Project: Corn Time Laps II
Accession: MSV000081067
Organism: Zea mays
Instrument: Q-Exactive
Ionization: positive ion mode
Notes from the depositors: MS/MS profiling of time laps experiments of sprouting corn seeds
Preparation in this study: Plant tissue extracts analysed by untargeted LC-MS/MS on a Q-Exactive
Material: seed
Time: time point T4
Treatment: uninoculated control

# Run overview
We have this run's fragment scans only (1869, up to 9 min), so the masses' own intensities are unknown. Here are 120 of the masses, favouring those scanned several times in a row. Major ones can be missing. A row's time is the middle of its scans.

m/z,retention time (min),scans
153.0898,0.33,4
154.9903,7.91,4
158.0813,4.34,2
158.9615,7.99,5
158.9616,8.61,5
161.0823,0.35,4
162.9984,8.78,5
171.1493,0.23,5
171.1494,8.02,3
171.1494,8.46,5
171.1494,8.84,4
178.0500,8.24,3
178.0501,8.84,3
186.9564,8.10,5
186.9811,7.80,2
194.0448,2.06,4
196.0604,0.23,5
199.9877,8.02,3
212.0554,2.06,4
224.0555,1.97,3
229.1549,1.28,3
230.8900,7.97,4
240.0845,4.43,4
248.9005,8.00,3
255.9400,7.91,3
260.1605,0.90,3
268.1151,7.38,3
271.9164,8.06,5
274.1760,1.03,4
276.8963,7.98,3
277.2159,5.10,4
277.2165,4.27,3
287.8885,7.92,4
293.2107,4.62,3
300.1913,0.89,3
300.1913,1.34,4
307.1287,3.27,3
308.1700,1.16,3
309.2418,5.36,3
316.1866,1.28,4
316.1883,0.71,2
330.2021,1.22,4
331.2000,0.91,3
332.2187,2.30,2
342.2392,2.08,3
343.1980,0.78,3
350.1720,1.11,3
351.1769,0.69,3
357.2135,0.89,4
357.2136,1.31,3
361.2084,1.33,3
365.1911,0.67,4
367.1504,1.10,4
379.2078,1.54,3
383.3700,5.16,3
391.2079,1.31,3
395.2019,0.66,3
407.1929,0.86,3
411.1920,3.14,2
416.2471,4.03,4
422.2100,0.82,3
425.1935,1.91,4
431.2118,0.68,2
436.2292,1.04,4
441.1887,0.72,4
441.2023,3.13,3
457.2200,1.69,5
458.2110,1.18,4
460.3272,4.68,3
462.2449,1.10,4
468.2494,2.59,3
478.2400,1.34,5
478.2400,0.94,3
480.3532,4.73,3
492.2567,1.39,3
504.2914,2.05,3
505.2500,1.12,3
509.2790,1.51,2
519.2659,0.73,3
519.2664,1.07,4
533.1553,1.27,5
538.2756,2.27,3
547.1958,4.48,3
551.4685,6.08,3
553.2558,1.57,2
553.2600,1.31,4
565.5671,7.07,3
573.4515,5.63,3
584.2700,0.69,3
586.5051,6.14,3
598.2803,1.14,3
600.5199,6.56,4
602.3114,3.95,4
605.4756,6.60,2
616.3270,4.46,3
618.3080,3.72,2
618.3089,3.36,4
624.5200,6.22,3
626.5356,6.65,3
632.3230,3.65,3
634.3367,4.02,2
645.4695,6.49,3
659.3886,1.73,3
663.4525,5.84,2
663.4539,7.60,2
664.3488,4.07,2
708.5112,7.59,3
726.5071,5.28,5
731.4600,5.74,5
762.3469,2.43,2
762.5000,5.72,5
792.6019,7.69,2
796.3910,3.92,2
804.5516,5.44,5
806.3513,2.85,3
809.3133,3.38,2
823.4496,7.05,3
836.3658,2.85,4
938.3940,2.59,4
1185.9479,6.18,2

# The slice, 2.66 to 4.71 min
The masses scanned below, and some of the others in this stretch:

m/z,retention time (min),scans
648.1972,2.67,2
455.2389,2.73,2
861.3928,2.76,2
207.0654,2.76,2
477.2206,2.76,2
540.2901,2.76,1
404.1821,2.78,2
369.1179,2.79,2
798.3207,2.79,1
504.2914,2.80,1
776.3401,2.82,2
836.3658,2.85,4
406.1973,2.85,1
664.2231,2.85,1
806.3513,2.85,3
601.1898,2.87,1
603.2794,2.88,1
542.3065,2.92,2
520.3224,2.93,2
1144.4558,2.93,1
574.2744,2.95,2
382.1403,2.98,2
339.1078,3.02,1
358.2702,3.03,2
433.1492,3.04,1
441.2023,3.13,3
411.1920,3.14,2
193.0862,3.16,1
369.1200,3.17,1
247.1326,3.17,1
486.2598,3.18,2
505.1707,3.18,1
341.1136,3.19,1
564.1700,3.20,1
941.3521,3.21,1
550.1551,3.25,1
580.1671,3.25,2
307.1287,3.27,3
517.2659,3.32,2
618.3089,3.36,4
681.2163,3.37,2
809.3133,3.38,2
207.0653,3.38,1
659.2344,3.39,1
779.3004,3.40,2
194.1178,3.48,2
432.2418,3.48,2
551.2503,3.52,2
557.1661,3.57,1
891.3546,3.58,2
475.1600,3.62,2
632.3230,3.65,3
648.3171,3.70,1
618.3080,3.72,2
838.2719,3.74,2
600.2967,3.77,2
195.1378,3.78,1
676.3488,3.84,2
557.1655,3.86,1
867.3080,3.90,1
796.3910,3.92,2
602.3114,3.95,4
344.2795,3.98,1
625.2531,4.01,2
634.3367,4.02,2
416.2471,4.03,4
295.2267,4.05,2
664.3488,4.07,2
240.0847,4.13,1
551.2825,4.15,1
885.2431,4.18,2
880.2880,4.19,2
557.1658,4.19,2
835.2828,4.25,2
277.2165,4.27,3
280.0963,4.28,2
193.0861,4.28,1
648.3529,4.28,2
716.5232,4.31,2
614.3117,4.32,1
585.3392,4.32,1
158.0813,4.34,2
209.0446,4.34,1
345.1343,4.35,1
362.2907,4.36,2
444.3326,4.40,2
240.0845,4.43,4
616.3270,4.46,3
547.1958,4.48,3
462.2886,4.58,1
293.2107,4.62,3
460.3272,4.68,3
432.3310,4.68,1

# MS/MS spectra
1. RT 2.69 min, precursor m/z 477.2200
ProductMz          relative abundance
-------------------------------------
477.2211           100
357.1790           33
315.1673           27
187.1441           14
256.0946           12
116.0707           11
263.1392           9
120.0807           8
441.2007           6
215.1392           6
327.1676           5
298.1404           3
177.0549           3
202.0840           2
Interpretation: C22H34N2NaO8+; most likely C22H34N2O8 as [M+Na]+. No structure assigned. This ion alone may not settle the call.
Peak formulas, by exact mass: m/z 477.2211 C22H34N2NaO8+ precursor; m/z 357.1790 C18H26N2NaO4+; m/z 327.1676 C17H24N2NaO3+; m/z 315.1673 C16H24N2NaO3+; m/z 298.1404 C16H21NNaO3+; m/z 263.1392 C14H19N2O3+; m/z 256.0946 C13H15NNaO3+; m/z 215.1392 C10H19N2O3+; m/z 202.0840 C10H13NNaO2+; m/z 187.1441 C9H19N2O2+; m/z 177.0549 C10H9O3+; m/z 120.0807 C8H10N+; m/z 116.0707 C5H10NO2+

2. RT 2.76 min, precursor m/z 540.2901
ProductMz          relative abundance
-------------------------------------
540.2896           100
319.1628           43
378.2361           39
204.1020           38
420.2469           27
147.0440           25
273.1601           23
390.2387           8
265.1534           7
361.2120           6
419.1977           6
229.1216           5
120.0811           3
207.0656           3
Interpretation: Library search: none. No formula scored well. Precursor loses C6H10O5 to 378.2361. By mass alone: 120.0811 C8H10N+.

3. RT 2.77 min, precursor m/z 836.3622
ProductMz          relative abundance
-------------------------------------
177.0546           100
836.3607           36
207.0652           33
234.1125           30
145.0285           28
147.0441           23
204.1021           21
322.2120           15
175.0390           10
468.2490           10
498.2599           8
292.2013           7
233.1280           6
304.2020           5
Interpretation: C43H54N3O14+; most likely C43H53N3O14 as [M+H]+. No structure assigned. This scan alone may not settle the call.
Peak formulas, by exact mass: m/z 836.3607 C43H54N3O14+ precursor; m/z 498.2599 C27H36N3O6+; m/z 468.2490 C26H34N3O5+; m/z 322.2120 C17H28N3O3+; m/z 304.2020 C17H26N3O2+; m/z 292.2013 C16H26N3O2+; m/z 234.1125 C13H16NO3+; m/z 233.1280 C13H17N2O2+; m/z 207.0652 C11H11O4+; m/z 204.1021 C12H14NO2+; m/z 177.0546 C10H9O3+; m/z 175.0390 C10H7O3+; m/z 147.0441 C9H7O2+; m/z 145.0285 C9H5O2+

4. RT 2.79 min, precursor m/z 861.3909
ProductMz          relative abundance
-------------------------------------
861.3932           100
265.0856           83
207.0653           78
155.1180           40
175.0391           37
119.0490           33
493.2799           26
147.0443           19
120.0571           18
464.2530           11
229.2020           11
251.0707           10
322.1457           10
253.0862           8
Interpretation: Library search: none. No formula scored well.

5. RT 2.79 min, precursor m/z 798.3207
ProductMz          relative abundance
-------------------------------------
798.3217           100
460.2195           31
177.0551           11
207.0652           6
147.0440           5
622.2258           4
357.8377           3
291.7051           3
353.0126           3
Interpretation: C41H49N3NaO12+; most likely C41H49N3O12 as [M+Na]+. No structure assigned. This ion alone may not settle the call.
Peak formulas, by exact mass: m/z 798.3217 C41H49N3NaO12+ precursor; m/z 207.0652 C11H11O4+; m/z 177.0551 C10H9O3+; m/z 147.0440 C9H7O2+

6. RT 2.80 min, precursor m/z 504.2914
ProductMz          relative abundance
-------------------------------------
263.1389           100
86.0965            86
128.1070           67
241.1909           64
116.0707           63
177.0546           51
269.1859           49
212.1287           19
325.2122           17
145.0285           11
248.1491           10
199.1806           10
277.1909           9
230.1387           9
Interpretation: C23H42N3O9+; most likely C23H41N3O9 as [M+H]+. No structure assigned.
Peak formulas, by exact mass: m/z 325.2122 C17H29N2O4+; m/z 277.1909 C16H25N2O2+; m/z 269.1859 C14H25N2O3+; m/z 263.1389 C14H19N2O3+; m/z 248.1491 C11H22NO5+; m/z 241.1909 C13H25N2O2+; m/z 230.1387 C11H20NO4+; m/z 212.1287 C11H18NO3+; m/z 199.1806 C11H23N2O+; m/z 177.0546 C10H9O3+; m/z 145.0285 C9H5O2+; m/z 128.1070 C7H14NO+; m/z 116.0707 C5H10NO2+; m/z 86.0965 C5H12N+

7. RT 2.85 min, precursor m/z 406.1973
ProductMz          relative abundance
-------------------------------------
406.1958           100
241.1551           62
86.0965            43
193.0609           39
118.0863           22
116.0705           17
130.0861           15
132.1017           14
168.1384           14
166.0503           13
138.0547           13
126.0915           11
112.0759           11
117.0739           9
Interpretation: C20H28N3O6+; most likely C20H27N3O6 as [M+H]+. No structure assigned.
Peak formulas, by exact mass: m/z 406.1958 C20H28N3O6+ precursor; m/z 241.1551 C12H21N2O3+; m/z 193.0609 C9H9N2O3+; m/z 168.1384 C10H18NO+; m/z 166.0503 C8H8NO3+; m/z 138.0547 C7H8NO2+; m/z 132.1017 C6H14NO2+; m/z 130.0861 C6H12NO2+; m/z 126.0915 C7H12NO+; m/z 118.0863 C5H12NO2+; m/z 116.0705 C5H10NO2+; m/z 112.0759 C6H10NO+; m/z 86.0965 C5H12N+

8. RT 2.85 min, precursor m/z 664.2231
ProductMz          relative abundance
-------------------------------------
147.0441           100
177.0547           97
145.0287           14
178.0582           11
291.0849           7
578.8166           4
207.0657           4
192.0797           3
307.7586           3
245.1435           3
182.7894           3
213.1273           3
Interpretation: Ion formula probably C31H38NO15+.
Peak formulas, by exact mass: m/z 291.0849 C15H15O6+; m/z 177.0547 C10H9O3+; m/z 147.0441 C9H7O2+; m/z 145.0287 C9H5O2+

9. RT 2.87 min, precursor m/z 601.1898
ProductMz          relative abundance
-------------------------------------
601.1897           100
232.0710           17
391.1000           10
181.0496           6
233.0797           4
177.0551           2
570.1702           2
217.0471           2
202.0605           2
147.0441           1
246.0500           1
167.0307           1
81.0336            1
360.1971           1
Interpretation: C28H34NaO13+; most likely C28H34O13 as [M+Na]+. No structure assigned. This scan alone may not settle the call.
Peak formulas, by exact mass: m/z 601.1897 C28H34NaO13+ precursor; m/z 570.1702 C27H31NaO12+•; m/z 391.1000 C17H20NaO9+; m/z 232.0710 C11H13NaO4+•; m/z 217.0471 C10H10NaO4+; m/z 202.0605 C10H11NaO3+•; m/z 181.0496 C9H9O4+; m/z 177.0551 C10H9O3+; m/z 167.0307 C6H8NaO4+; m/z 147.0441 C9H7O2+
Structure candidates for C28H34O13 [M+Na]+, most likely first: COc1cc(C=CC(=O)OCC2OC(Oc3c(OC)cc(C=CCO)cc3OC)C(O)C(O)C2O)cc(OC)c1O (in silico) 0.15; other 0.85

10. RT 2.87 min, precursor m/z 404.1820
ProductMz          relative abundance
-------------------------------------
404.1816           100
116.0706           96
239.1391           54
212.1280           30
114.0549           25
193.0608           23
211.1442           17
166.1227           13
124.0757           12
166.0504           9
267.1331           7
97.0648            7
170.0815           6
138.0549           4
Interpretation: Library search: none. Tentative formulas, best first: C20H26N3O6+ 0.71. Top candidate: [M+H]+ of C20H25N3O6. If C20H26N3O6+: peaks explained: 267.1331 C13H19N2O4+, 239.1391 C12H19N2O3+, 212.1280 C11H18NO3+, 211.1442 C11H19N2O2+, 193.0608 C9H9N2O3+, 170.0815 C8H12NO3+, 166.1227 C10H16NO+, 166.0504 C8H8NO3+, 138.0549 C7H8NO2+, 124.0757 C7H10NO+, 116.0706 C5H10NO2+, 114.0549 C5H8NO2+, 97.0648 C6H9O+.

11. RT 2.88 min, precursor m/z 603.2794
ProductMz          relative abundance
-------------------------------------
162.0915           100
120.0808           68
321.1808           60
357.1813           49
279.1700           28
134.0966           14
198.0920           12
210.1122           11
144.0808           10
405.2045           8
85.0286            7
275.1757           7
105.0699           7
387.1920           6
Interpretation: Ion formula probably C27H43N2O13+.
Peak formulas, by exact mass: m/z 321.1808 C17H25N2O4+; m/z 279.1700 C15H23N2O3+; m/z 275.1757 C16H23N2O2+; m/z 210.1122 C11H16NO3+; m/z 198.0920 C13H12NO+; m/z 162.0915 C10H12NO+; m/z 144.0808 C10H10N+; m/z 134.0966 C9H12N+; m/z 120.0808 C8H10N+; m/z 105.0699 C8H9+; m/z 85.0286 C4H5O2+

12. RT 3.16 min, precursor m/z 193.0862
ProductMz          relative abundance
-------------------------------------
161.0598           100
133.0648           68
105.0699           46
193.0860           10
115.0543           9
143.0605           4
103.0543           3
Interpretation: The ion is C11H13O3+. Likely class: Phenols.
Peak formulas, by exact mass: m/z 193.0860 C11H13O3+ precursor; m/z 161.0598 C10H9O2+ loss of CH4O; m/z 133.0648 C9H9O+ loss of C2H4O2; m/z 115.0543 C9H7+ loss of C2H6O3; m/z 105.0699 C8H9+ loss of C3H4O3

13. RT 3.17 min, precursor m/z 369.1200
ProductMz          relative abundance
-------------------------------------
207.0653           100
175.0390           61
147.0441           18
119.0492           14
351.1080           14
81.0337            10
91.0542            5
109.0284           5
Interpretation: The ion is C17H21O9+. Likely class: Cinnamic acids and derivatives.
Peak formulas, by exact mass: m/z 351.1080 C17H19O8+ loss of H2O; m/z 207.0653 C11H11O4+; m/z 175.0390 C10H7O3+; m/z 147.0441 C9H7O2+; m/z 119.0492 C8H7O+; m/z 109.0284 C6H5O2+; m/z 91.0542 C7H7+; m/z 81.0337 C5H5O+

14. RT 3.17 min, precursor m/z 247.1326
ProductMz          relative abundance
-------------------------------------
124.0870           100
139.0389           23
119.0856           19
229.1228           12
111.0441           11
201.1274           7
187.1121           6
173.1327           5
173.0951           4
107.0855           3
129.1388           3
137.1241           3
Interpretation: The ion is C15H19O3+.

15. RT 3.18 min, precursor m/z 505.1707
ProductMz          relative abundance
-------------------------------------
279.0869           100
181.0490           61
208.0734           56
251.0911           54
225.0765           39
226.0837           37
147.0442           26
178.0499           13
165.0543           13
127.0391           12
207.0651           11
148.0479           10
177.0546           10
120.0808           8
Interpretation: Ion formula probably C25H29O11+.
Peak formulas, by exact mass: m/z 279.0869 C14H15O6+; m/z 251.0911 C13H15O5+; m/z 226.0837 C11H14O5+•; m/z 225.0765 C11H13O5+; m/z 208.0734 C11H12O4+•; m/z 207.0651 C11H11O4+; m/z 181.0490 C9H9O4+; m/z 177.0546 C10H9O3+; m/z 165.0543 C9H9O3+; m/z 147.0442 C9H7O2+; m/z 127.0391 C6H7O3+

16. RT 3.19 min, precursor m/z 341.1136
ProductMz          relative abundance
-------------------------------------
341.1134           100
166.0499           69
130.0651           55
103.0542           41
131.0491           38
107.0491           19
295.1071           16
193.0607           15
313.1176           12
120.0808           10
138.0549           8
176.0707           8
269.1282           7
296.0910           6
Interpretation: Ion formula probably C18H17N2O5+.
Peak formulas, by exact mass: m/z 341.1134 C18H17N2O5+ precursor; m/z 313.1176 C17H17N2O4+ loss of CO; m/z 296.0910 C17H14NO4+ loss of CH3NO; m/z 295.1071 C17H15N2O3+ loss of CH2O2; m/z 269.1282 C16H17N2O2+ loss of C2O3; m/z 193.0607 C9H9N2O3+; m/z 176.0707 C10H10NO2+; m/z 166.0499 C8H8NO3+; m/z 138.0549 C7H8NO2+; m/z 131.0491 C9H7O+; m/z 130.0651 C9H8N+; m/z 120.0808 C8H10N+; m/z 107.0491 C7H7O+; m/z 103.0542 C8H7+

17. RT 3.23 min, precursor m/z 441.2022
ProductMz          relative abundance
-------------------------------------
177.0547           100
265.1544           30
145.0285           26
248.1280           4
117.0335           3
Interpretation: [M+H]+, C24H28N2O6, COc1cc(C=CC(=O)NCCCCNC(=O)C=Cc2ccc(O)c(OC)c2)ccc1O, Diferuloyl putrescine [level 2].
Peak formulas, by exact mass: m/z 265.1544 C14H21N2O3+ from *NCCCCNC(=O)C=Cc1ccc(O)c(OC)c1; m/z 248.1280 C14H18NO3+ from *CCCCNC(=O)C=Cc1ccc(O)c(OC)c1; m/z 177.0547 C10H9O3+ feruloyl acylium; m/z 145.0285 C9H5O2+; m/z 117.0335 C8H5O+

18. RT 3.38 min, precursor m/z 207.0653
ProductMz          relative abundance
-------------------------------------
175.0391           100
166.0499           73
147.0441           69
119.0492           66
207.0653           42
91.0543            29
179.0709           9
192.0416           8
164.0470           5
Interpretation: The ion is C11H11O4+. Likely class: Cinnamic acids and derivatives.
Peak formulas, by exact mass: m/z 207.0653 C11H11O4+ precursor; m/z 179.0709 C10H11O3+ loss of CO; m/z 175.0391 C10H7O3+ loss of CH4O; m/z 147.0441 C9H7O2+ loss of C2H4O2; m/z 119.0492 C8H7O+ loss of C3H4O3; m/z 91.0543 C7H7+

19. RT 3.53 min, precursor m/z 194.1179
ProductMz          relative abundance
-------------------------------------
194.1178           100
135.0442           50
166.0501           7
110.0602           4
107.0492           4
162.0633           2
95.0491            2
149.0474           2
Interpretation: The ion is C11H16NO2+.
Peak formulas, by exact mass: m/z 194.1178 C11H16NO2+ precursor; m/z 135.0442 C8H7O2+ loss of C3H9N; m/z 110.0602 C6H8NO+ loss of C5H8O; m/z 107.0492 C7H7O+ loss of C4H9NO; m/z 95.0491 C6H7O+ loss of C5H9NO

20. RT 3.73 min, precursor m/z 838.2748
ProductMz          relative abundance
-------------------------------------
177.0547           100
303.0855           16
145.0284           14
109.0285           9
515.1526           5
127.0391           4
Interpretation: [M+NH4]+ of C38H44O20: Smiglaside C (Not validated), COc1cc(C=CC(=O)OCC2OC(CO)(OC3OC(COC(C)=O)C(OC(C)=O)C(O)C3OC(C)=O)C(OC(=O)C=Cc3ccc(O)c(OC)c3)C2O)ccc1O, or an isomer much like it. Likely class: Carboxylic acids and derivatives.
Peak formulas, by exact mass: m/z 515.1526 C26H27O11+; m/z 303.0855 C16H15O6+; m/z 177.0547 C10H9O3+; m/z 145.0284 C9H5O2+; m/z 127.0391 C6H7O3+; m/z 109.0285 C6H5O2+
Structure candidates for C38H44O20 [M+NH4]+, most likely first: Smiglaside C (Not validated), COc1cc(C=CC(=O)OCC2OC(CO)(OC3OC(COC(C)=O)C(OC(C)=O)C(O)C3OC(C)=O)C(OC(=O)C=Cc3ccc(O)c(OC)c3)C2O)ccc1O 0.35; COc1cc(C=CC(=O)OCC2OC(COC(C)=O)(OC3OC(COC(C)=O)C(O)C(O)C3O)C(OC(=O)C=Cc3ccc(O)c(OC)c3)C2OC(C)=O)ccc1O 0.03; other 0.62

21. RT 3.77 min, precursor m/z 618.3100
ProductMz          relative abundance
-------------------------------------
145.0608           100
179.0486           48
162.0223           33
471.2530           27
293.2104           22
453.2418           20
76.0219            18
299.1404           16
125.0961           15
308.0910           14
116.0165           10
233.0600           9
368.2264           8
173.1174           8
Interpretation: Ion formula probably C28H48N3O10S+.
Peak formulas, by exact mass: m/z 471.2530 C23H39N2O6S+; m/z 453.2418 C23H37N2O5S+; m/z 299.1404 C17H19N2O3+; m/z 293.2104 C18H29O3+; m/z 173.1174 C9H17O3+; m/z 162.0223 C5H8NO3S+; m/z 145.0608 C5H9N2O3+; m/z 125.0961 C8H13O+; m/z 116.0165 C4H6NOS+; m/z 76.0219 C2H6NS+

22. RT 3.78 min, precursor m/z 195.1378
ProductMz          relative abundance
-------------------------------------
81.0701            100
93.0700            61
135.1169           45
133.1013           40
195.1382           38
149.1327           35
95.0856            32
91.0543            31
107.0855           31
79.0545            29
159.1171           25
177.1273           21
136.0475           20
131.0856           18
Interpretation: The ion is C12H19O2+.
Peak formulas, by exact mass: m/z 195.1382 C12H19O2+ precursor; m/z 177.1273 C12H17O+ loss of H2O; m/z 159.1171 C12H15+ loss of 2 H2O; m/z 149.1327 C11H17+ loss of CH2O2; m/z 135.1169 C10H15+ loss of C2H4O2; m/z 133.1013 C10H13+ loss of C2H6O2; m/z 131.0856 C10H11+; m/z 107.0855 C8H11+ loss of C4H8O2; m/z 95.0856 C7H11+; m/z 93.0700 C7H9+; m/z 91.0543 C7H7+; m/z 81.0701 C6H9+; m/z 79.0545 C6H7+

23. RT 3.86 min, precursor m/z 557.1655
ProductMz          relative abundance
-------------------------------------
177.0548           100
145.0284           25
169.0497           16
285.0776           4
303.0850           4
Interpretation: The ion is C28H29O12+. Likely class: Cinnamic acids and derivatives.
Peak formulas, by exact mass: m/z 177.0548 C10H9O3+; m/z 169.0497 C8H9O4+; m/z 145.0284 C9H5O2+

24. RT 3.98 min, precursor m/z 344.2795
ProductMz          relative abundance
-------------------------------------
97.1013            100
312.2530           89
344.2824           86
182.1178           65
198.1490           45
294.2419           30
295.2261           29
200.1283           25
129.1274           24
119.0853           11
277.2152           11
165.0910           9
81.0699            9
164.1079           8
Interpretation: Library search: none. Tentative formulas, best first: C19H38NO4+ 0.87. If C19H38NO4+: assigned product ions: 312.2530 C18H34NO3+, 295.2261 C18H31O3+, 294.2419 C18H32NO2+, 277.2152 C18H29O2+, 200.1283 C10H18NO3+, 198.1490 C11H20NO2+, 182.1178 C10H16NO2+, 165.0910 C10H13O2+, 164.1079 C10H14NO+, 129.1274 C8H17O+, 119.0853 C9H11+, 97.1013 C7H13+, 81.0699 C6H9+. Precursor loses CH4O to 312.2530.

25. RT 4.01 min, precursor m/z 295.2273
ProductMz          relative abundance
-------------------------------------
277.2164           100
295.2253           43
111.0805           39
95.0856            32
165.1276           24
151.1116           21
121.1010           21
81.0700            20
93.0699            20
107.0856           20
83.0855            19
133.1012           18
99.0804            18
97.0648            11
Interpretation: The ion is C18H31O3+.
Peak formulas, by exact mass: m/z 295.2253 C18H31O3+ precursor; m/z 277.2164 C18H29O2+ loss of H2O; m/z 165.1276 C11H17O+; m/z 151.1116 C10H15O+; m/z 133.1012 C10H13+; m/z 121.1010 C9H13+; m/z 111.0805 C7H11O+; m/z 107.0856 C8H11+; m/z 99.0804 C6H11O+; m/z 97.0648 C6H9O+; m/z 95.0856 C7H11+; m/z 93.0699 C7H9+; m/z 83.0855 C6H11+; m/z 81.0700 C6H9+

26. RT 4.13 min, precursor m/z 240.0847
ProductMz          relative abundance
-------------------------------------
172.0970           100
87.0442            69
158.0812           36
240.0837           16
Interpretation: C9H15NNaO5+; most likely C9H15NO5 as [M+Na]+. No structure assigned. Likely class: Carboxylic acids and derivatives. This ion alone may not settle the call.
Peak formulas, by exact mass: m/z 240.0837 C9H15NNaO5+ precursor; m/z 172.0970 C8H14NO3+ loss of CHNaO2; m/z 158.0812 C7H12NO3+ loss of C2H3NaO2; m/z 87.0442 C4H7O2+

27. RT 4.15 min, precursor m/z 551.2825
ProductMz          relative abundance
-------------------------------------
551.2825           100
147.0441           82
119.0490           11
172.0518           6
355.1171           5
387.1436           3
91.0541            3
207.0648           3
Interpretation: C27H44NaO10+; most likely C27H44O10 as [M+Na]+. No structure assigned. This ion alone may not settle the call.
Peak formulas, by exact mass: m/z 551.2825 C27H44NaO10+ precursor; m/z 147.0441 C9H7O2+; m/z 119.0490 C8H7O+

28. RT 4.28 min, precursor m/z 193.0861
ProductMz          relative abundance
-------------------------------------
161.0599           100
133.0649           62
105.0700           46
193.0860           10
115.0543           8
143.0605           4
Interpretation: The ion is C11H13O3+. Likely class: Phenols.
Peak formulas, by exact mass: m/z 193.0860 C11H13O3+ precursor; m/z 161.0599 C10H9O2+ loss of CH4O; m/z 133.0649 C9H9O+ loss of C2H4O2; m/z 115.0543 C9H7+ loss of C2H6O3; m/z 105.0700 C8H9+ loss of C3H4O3

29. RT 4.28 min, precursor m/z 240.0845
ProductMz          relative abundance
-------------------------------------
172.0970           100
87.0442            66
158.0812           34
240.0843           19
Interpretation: C9H15NNaO5+; most likely C9H15NO5 as [M+Na]+. No structure assigned. Likely class: Carboxylic acids and derivatives. This ion alone may not settle the call.
Peak formulas, by exact mass: m/z 240.0843 C9H15NNaO5+ precursor; m/z 172.0970 C8H14NO3+ loss of CHNaO2; m/z 158.0812 C7H12NO3+ loss of C2H3NaO2; m/z 87.0442 C4H7O2+

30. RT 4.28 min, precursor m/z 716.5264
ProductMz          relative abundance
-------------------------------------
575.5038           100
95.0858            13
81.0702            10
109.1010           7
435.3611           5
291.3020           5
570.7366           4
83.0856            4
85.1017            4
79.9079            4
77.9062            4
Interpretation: Fragments are those of a phosphatidylethanolamine. Mass fits PE 34:2, C39H74NO8P, as [M+H]+.
Peak formulas, by exact mass: m/z 575.5038 C37H67O4+; m/z 435.3611 C24H52O4P+; m/z 109.1010 C8H13+; m/z 95.0858 C7H11+; m/z 83.0856 C6H11+; m/z 81.0702 C6H9+

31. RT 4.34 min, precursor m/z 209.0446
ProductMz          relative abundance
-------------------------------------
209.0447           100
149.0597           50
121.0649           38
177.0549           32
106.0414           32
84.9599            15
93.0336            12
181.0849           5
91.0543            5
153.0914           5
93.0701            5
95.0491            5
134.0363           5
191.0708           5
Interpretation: Ion formula probably C10H9O5+.
Peak formulas, by exact mass: m/z 209.0447 C10H9O5+ precursor; m/z 121.0649 C8H9O+ loss of C2O4; m/z 106.0414 C7H6O+•; m/z 95.0491 C6H7O+; m/z 93.0701 C7H9+; m/z 93.0336 C6H5O+; m/z 91.0543 C7H7+

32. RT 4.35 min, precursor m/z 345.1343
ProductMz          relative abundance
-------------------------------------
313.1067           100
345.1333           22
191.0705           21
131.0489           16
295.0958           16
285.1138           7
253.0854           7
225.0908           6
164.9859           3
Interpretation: The ion is C19H21O6+.
Peak formulas, by exact mass: m/z 345.1333 C19H21O6+ precursor; m/z 313.1067 C18H17O5+ loss of CH4O; m/z 295.0958 C18H15O4+; m/z 285.1138 C17H17O4+ loss of C2H4O2; m/z 253.0854 C16H13O3+ loss of C3H8O3; m/z 225.0908 C15H13O2+; m/z 191.0705 C11H11O3+; m/z 131.0489 C9H7O+

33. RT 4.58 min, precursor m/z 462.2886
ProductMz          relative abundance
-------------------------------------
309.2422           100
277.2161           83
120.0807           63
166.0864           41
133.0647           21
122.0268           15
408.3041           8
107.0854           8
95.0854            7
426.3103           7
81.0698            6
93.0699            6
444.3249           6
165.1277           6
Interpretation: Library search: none. Tentative formulas, best first: C23H44NO6S+ 0.41. By mass alone: 120.0807 C8H10N+, 107.0854 C8H11+, 95.0854 C7H11+, 93.0699 C7H9+, 81.0698 C6H9+. Commonly read as 120.0807 (phenylalanine immonium), though other structures fit.

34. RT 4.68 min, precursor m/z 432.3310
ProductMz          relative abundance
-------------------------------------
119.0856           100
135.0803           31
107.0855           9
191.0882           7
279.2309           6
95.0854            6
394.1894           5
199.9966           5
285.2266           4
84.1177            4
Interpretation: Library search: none. Tentative formulas, best first: C23H46NO6+ 0.37; C27H46NOS+ 0.15. By mass alone: 119.0856 C9H11+, 107.0855 C8H11+, 95.0854 C7H11+.

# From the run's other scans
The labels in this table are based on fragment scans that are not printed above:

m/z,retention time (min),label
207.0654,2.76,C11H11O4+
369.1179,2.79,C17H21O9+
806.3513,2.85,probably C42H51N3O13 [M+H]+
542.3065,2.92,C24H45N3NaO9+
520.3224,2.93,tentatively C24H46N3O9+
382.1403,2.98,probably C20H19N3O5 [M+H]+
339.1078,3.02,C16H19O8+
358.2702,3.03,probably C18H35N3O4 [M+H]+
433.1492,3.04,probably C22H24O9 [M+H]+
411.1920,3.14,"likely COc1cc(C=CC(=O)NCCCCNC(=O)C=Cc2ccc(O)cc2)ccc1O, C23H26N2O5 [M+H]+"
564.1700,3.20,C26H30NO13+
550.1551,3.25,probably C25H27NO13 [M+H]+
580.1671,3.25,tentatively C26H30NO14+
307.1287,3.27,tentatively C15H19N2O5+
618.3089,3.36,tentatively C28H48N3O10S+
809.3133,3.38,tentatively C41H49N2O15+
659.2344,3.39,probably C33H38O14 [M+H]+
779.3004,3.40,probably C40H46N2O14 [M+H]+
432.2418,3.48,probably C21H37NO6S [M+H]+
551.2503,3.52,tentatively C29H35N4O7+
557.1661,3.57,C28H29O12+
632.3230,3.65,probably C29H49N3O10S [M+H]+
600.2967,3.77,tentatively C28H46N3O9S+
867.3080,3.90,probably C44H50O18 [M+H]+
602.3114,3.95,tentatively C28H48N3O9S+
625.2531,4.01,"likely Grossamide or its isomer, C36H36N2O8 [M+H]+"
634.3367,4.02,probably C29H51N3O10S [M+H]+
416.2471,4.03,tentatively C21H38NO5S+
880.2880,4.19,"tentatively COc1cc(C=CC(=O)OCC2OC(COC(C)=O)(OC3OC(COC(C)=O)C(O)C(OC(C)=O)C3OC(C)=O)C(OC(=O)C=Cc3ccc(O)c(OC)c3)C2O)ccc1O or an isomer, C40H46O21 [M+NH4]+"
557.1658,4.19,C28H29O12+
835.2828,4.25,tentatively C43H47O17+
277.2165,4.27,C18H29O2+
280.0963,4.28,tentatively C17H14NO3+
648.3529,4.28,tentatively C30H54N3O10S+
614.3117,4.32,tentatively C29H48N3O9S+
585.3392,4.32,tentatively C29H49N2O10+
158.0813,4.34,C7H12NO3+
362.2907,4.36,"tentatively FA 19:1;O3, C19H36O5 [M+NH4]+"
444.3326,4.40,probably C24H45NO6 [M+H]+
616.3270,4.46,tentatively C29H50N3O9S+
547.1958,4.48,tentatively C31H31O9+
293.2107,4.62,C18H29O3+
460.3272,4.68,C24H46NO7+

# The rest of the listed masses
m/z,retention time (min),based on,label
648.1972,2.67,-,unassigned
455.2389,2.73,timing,probably [M+H]+ of the molecule that gives 477.2206 (C22H34N2O8)
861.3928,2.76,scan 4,unassigned
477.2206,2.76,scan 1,probably C22H34N2O8 [M+Na]+
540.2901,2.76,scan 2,unassigned
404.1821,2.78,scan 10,unassigned
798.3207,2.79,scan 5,probably C41H49N3O12 [M+Na]+
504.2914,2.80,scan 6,probably C23H41N3O9 [M+H]+
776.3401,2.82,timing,probably [M+H]+ of the molecule that gives 798.3207 (C41H49N3O12)
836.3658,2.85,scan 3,probably C43H53N3O14 [M+H]+
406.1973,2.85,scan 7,probably C20H27N3O6 [M+H]+
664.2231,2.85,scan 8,tentatively C31H38NO15+
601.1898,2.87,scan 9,probably C28H34O13 [M+Na]+
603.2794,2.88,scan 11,tentatively C27H43N2O13+
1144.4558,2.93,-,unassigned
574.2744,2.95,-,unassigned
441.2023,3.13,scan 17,"putatively Diferuloyl putrescine, C24H28N2O6 [M+H]+"
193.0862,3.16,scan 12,C11H13O3+
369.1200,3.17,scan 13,C17H21O9+
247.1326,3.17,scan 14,probably C15H19O3+
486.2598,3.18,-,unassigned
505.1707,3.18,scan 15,tentatively C25H29O11+
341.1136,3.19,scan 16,tentatively C18H17N2O5+
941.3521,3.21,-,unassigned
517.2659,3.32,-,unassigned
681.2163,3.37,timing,probably [M+Na]+ of the molecule that gives 659.2344 (C33H38O14)
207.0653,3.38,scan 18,C11H11O4+
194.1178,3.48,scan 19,C11H16NO2+
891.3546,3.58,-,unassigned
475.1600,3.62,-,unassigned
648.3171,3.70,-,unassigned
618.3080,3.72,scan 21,tentatively C28H48N3O10S+
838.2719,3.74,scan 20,"Smiglaside C (Not validated) or an isomer, C38H44O20 [M+NH4]+"
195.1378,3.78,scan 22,C12H19O2+
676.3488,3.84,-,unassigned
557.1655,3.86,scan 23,C28H29O12+
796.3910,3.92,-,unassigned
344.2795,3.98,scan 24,unassigned
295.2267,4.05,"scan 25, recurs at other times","C18H31O3+ (perhaps background, or a peak's tail)"
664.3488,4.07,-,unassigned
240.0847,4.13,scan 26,probably C9H15NO5 [M+Na]+
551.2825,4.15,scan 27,probably C27H44O10 [M+Na]+
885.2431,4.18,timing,probably [M+Na]+ of the molecule that gives 880.2880 (C40H46O21)
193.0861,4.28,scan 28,C11H13O3+
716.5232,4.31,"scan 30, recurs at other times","PE 34:2, C39H74NO8P [M+H]+ (perhaps background, or a peak's tail)"
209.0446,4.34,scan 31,tentatively C10H9O5+
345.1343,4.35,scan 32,C19H21O6+
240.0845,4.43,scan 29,probably C9H15NO5 [M+Na]+
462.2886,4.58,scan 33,unassigned
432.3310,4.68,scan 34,unassigned

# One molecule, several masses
- At 2.76 min, 2 masses probably come from one molecule, C22H34N2O8: 477.2206 [M+Na]+ and 455.2389 [M+H]+.
- At 2.79 min, 2 masses probably come from one molecule, C41H49N3O12: 798.3207 [M+Na]+ and 776.3401 [M+H]+.
- At 3.39 min, 2 masses probably come from one molecule, C33H38O14: 659.2344 [M+H]+ and 681.2163 [M+Na]+.
- At 4.19 min, 2 masses probably come from one molecule, tentatively COc1cc(C=CC(=O)OCC2OC(COC(C)=O)(OC3OC(COC(C)=O)C(O)C(OC(C)=O)C3OC(C)=O)C(OC(=O)C=Cc3ccc(O)c(OC)c3)C2O)ccc1O or an isomer (C40H46O21): 880.2880 [M+NH4]+ and 885.2431 [M+Na]+.